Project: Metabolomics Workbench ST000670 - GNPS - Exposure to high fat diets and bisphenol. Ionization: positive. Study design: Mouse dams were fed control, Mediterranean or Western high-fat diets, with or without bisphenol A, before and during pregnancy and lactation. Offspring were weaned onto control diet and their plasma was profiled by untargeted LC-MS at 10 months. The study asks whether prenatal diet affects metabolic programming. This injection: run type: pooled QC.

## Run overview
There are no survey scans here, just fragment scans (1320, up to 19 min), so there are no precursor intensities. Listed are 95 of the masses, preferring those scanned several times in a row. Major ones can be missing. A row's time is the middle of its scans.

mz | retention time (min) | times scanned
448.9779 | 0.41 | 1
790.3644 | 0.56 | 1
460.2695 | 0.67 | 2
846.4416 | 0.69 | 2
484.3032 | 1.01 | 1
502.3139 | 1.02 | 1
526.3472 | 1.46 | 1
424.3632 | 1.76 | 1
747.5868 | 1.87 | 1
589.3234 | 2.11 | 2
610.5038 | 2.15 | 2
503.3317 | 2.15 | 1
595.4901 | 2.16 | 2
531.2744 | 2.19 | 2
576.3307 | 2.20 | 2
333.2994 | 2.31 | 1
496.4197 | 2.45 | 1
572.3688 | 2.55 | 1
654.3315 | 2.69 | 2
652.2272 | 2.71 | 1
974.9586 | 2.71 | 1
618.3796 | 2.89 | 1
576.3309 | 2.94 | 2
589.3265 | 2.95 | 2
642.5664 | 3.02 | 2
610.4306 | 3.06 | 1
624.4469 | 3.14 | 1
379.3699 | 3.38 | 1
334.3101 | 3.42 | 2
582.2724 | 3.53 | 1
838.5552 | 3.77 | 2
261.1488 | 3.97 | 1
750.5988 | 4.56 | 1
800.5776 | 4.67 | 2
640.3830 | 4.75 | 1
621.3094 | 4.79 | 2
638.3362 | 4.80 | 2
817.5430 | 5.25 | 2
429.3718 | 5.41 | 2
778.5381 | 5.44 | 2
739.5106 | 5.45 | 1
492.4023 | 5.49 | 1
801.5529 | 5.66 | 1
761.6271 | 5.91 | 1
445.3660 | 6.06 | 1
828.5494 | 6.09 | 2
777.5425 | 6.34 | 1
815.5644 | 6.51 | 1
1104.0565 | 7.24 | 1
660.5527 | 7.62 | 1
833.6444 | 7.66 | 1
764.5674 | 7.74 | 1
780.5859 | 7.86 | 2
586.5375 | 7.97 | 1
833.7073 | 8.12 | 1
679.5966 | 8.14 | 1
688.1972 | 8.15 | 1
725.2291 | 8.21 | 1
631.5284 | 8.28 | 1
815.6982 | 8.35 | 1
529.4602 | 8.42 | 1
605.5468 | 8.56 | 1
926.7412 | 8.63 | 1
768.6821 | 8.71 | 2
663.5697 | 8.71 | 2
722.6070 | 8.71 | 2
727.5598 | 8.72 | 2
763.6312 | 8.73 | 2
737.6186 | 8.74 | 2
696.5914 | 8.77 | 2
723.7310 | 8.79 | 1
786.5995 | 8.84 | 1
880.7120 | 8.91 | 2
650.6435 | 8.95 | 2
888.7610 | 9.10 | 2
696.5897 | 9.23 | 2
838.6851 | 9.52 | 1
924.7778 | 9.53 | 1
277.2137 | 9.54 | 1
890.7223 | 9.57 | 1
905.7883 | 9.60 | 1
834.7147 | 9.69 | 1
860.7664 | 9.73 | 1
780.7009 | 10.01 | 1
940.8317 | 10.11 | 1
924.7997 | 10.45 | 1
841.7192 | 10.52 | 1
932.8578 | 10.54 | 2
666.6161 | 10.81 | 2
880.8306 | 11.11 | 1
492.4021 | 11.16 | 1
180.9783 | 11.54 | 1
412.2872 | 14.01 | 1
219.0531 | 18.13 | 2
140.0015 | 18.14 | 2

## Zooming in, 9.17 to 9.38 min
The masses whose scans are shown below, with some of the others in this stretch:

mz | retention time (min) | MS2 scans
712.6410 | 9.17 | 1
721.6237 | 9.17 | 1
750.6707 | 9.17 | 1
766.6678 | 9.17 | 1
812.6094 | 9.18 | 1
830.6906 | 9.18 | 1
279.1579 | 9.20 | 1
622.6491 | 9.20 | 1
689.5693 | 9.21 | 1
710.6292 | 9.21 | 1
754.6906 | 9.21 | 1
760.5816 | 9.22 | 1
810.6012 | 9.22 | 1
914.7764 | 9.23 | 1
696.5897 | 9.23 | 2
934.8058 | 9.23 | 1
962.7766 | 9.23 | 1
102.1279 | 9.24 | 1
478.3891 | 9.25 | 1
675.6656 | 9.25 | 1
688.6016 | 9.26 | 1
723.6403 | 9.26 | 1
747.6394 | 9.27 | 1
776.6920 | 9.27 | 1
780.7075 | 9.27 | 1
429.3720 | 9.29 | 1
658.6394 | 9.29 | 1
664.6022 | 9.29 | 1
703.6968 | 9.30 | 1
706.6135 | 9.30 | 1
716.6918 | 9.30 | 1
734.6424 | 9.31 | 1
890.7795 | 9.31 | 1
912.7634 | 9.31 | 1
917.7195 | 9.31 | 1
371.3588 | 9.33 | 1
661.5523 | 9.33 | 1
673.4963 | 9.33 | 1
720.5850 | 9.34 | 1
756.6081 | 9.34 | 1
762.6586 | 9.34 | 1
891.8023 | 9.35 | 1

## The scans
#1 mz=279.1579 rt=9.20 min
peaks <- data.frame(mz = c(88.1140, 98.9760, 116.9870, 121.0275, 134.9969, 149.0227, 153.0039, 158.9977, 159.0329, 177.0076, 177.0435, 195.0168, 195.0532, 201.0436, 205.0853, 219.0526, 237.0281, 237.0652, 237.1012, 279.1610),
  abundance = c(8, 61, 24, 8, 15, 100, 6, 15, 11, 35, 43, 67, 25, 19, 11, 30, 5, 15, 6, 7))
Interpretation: C16H23O4+; most likely C16H22O4 as [M+H]+. No structure assigned. Much of the strong signal is not assigned to this ion.

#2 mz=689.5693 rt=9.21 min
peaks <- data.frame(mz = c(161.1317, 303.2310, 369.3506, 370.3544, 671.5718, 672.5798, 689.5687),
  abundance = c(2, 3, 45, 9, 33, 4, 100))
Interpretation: C43H77O6+; most likely C43H76O6 as [M+H]+. No structure assigned. Confidence 0.76.
Assigned peaks:
- 161.1317 = C12H17+
- 303.2310 = C20H31O2+
- 369.3506 = C27H45+
- 689.5687 = C43H77O6+ (precursor)

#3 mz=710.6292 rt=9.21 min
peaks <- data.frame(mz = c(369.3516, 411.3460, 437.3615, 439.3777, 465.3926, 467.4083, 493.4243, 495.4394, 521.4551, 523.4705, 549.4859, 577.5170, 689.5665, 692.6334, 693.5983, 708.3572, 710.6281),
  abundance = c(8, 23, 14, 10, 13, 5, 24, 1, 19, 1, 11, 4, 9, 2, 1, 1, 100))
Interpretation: Lipid: TG 40:1 (C43H80O6, [M+NH4]+). Only the total of carbons and double bonds is known.
Assigned peaks:
- 369.3516 = C27H45+
- 411.3460 = C25H47O4+
- 437.3615 = C27H49O4+
- 439.3777 = C27H51O4+
- 465.3926 = C29H53O4+
- 467.4083 = C29H55O4+
- 493.4243 = C31H57O4+
- 495.4394 = C31H59O4+
- 521.4551 = C33H61O4+ (loss of C10H23NO2)
- 523.4705 = C33H63O4+ (loss of C10H21NO2)
- 549.4859 = C35H65O4+ (loss of C8H19NO2)
- 577.5170 = C37H69O4+ (loss of C6H15NO2)
- 710.6281 = C43H84NO6+ (precursor)

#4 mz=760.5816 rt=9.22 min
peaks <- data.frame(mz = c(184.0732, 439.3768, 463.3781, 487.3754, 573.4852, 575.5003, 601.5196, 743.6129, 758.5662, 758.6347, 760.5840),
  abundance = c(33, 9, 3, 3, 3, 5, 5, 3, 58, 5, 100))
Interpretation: Level 3: PC 34:1 | C42H82NO8P | [M+H]+.
Assigned peaks:
- 184.0732 = C5H15NO4P+
- 439.3768 = C27H51O4+
- 463.3781 = C29H51O4+
- 601.5196 = C39H69O4+
- 760.5840 = C42H83NO8P+ (precursor)

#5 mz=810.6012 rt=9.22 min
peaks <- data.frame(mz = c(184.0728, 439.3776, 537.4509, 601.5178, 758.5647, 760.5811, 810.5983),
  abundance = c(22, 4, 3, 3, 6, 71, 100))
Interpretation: Composition C46H85NO8P+; not identified further.

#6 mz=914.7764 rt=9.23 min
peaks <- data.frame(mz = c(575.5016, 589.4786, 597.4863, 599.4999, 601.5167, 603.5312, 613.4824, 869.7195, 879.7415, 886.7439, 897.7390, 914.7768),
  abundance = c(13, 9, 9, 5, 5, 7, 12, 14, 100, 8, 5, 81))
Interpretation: Best ion formula, uncertain: C57H104NO7+. Confidence 0.56.
Assigned peaks:
- 575.5016 = C37H67O4+
- 597.4863 = C39H65O4+
- 601.5167 = C39H69O4+
- 613.4824 = C39H65O5+
- 869.7195 = C55H97O7+ (loss of C2H7N)
- 879.7415 = C57H99O6+ (loss of H2O + NH3)
- 914.7768 = C57H104NO7+ (precursor)

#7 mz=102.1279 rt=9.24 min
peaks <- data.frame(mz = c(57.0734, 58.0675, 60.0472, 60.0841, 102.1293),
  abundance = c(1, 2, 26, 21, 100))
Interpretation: Best ion formula, uncertain: C6H16N+.

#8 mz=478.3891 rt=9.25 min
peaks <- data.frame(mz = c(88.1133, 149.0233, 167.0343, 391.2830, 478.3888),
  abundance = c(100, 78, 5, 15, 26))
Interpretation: Best ion formula, uncertain: C29H52NO4+.

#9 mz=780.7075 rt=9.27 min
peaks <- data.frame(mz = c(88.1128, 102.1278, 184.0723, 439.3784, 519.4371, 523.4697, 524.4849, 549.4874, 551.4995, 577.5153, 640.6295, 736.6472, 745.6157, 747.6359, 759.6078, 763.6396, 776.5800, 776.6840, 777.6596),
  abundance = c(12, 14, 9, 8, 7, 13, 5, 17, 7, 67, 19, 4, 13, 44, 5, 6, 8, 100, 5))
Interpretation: The ion is best explained as C48H94NO6+.
Assigned peaks:
- 88.1128 = C5H14N+
- 102.1278 = C6H16N+
- 439.3784 = C27H51O4+
- 523.4697 = C33H63O4+
- 549.4874 = C35H65O4+
- 736.6472 = C45H86NO6+ (loss of C3H8)

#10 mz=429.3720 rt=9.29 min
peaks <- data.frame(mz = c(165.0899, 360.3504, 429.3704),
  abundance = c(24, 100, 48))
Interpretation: Best ion formula, uncertain: C29H49O2+. The call may need more than this one scan. Much of the strong signal is not assigned to this ion.

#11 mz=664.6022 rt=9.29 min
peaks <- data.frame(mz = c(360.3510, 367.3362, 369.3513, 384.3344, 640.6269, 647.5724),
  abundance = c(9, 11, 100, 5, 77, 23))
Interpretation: CE 18:3, C45H74O2, [M+NH4]+; cholesteryl ester by its class-specific fragments.
Assigned peaks:
- 367.3362 = C27H43+
- 369.3513 = C27H45+

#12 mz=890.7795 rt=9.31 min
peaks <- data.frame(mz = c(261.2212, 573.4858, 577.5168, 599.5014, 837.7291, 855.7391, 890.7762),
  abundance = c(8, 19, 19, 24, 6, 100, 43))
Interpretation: Composition C55H104NO7+; not identified further.

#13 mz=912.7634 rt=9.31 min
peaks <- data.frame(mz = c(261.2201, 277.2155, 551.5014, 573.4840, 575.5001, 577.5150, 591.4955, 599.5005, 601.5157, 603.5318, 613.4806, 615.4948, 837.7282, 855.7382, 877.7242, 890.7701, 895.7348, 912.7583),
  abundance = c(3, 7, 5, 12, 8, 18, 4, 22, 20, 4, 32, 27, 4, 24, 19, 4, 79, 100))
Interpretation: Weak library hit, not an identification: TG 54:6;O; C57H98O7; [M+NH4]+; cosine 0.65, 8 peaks.

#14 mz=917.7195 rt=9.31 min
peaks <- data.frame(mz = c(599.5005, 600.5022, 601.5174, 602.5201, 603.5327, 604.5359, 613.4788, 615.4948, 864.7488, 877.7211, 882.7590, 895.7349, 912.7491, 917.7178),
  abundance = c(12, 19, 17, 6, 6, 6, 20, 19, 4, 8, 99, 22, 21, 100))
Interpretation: Best ion formula, uncertain: C57H98NaO7+. This ion alone may not settle the call.

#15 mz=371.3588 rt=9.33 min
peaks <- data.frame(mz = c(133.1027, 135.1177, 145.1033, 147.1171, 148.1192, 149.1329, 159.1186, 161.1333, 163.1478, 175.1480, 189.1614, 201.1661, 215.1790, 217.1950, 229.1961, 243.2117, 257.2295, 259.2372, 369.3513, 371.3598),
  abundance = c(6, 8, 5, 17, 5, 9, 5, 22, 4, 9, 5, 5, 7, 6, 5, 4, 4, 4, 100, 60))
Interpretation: Fragments with one fitting formula: 161.1333 C12H17+, 149.1329 C11H17+, 147.1171 C11H15+, 135.1177 C10H15+.

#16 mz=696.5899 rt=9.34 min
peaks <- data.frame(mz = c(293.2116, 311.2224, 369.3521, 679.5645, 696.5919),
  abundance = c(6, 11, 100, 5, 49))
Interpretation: C45H78NO4+; most likely C45H74O4 as [M+NH4]+. No structure assigned. Confidence 0.99.
Assigned peaks:
- 293.2116 = C18H29O3+
- 311.2224 = C18H31O4+
- 369.3521 = C27H45+
- 679.5645 = C45H75O4+ (loss of NH3)
- 696.5919 = C45H78NO4+ (precursor)

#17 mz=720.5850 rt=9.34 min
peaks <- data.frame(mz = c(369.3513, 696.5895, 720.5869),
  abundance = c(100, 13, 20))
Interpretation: Tentatively CCCCCC(O)C=CC1C(=O)C=CC1CC=CCCCC(=O)OC1CCC2(C)C(=CCC3C2CCC2(C)C(C(C)CCCC(C)C)CCC32)C1 or a related isomer (C47H74O4, [M+NH4]+). Confidence 0.52.
Assigned peaks:
- 369.3513 = C27H45+
- 720.5869 = C47H78NO4+ (precursor)
Candidates for C47H74O4 [M+NH4]+, with the chance of each:
- CCCCCC(O)C=CC1C(=O)C=CC1CC=CCCCC(=O)OC1CCC2(C)C(=CCC3C2CCC2(C)C(C(C)CCCC(C)C)CCC32)C1: 36%
- not listed: 64%

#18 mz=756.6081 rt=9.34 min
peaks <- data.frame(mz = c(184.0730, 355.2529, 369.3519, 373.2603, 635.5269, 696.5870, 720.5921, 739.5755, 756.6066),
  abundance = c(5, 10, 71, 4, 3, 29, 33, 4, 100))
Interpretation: Losses from the precursor: 2 H2O to 720.5921, C2H4O2 to 696.5870.

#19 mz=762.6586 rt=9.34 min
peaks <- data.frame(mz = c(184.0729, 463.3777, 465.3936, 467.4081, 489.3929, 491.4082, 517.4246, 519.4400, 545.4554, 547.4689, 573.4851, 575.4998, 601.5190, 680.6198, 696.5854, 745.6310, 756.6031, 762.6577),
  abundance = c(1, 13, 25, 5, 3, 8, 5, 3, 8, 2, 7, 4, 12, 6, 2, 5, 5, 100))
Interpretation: Composition C47H88NO6+; not identified further. Confidence 1.00. Likely class: Glycerolipids.
Assigned peaks:
- 463.3777 = C29H51O4+
- 465.3936 = C29H53O4+
- 467.4081 = C29H55O4+
- 489.3929 = C31H53O4+
- 491.4082 = C31H55O4+
- 517.4246 = C33H57O4+
- 519.4400 = C33H59O4+
- 545.4554 = C35H61O4+
- 573.4851 = C37H65O4+ (loss of C10H23NO2)
- 601.5190 = C39H69O4+ (loss of C8H19NO2)
- 680.6198 = C42H82NO5+ (loss of C5H6O)
- 745.6310 = C47H85O6+ (loss of NH3)
- 762.6577 = C47H88NO6+ (precursor)

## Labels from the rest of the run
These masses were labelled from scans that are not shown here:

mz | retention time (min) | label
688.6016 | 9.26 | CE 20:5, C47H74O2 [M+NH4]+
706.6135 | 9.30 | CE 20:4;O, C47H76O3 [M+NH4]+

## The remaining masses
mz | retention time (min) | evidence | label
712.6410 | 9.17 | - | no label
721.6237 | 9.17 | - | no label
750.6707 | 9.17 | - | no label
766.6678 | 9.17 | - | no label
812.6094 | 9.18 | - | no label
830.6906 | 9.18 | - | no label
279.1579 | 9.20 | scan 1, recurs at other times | probably C16H22O4 [M+H]+ (the spectrum may be mixed) (perhaps background, or a peak's tail)
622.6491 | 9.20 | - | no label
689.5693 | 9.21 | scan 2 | probably C43H76O6 [M+H]+
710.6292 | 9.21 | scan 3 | TG 40:1, C43H80O6 [M+NH4]+
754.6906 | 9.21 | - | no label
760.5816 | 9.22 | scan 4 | PC 34:1, C42H82NO8P [M+H]+
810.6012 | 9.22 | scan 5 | probably C46H85NO8P+
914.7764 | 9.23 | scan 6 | tentatively C57H104NO7+
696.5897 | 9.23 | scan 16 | probably C45H74O4 [M+NH4]+
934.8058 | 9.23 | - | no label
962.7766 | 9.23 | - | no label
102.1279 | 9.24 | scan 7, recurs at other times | tentatively C6H16N+ (perhaps background, or a peak's tail)
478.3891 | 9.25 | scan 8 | tentatively C29H52NO4+
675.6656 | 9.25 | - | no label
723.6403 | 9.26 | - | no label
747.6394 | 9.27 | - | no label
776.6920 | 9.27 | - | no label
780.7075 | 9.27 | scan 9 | C48H94NO6+
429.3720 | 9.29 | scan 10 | tentatively C29H49O2+ (the spectrum may be mixed)
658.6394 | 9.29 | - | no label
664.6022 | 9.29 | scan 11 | CE 18:3, C45H74O2 [M+NH4]+
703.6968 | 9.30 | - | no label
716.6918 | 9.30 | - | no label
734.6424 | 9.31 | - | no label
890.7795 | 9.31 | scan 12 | probably C55H104NO7+
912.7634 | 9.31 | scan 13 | no label
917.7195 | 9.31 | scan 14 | tentatively C57H98NaO7+
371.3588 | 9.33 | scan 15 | no label
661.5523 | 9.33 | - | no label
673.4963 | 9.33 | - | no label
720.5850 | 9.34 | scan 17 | tentatively CCCCCC(O)C=CC1C(=O)C=CC1CC=CCCCC(=O)OC1CCC2(C)C(=CCC3C2CCC2(C)C(C(C)CCCC(C)C)CCC32)C1 or an isomer, C47H74O4 [M+NH4]+
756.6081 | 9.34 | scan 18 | no label
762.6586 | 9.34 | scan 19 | C47H88NO6+
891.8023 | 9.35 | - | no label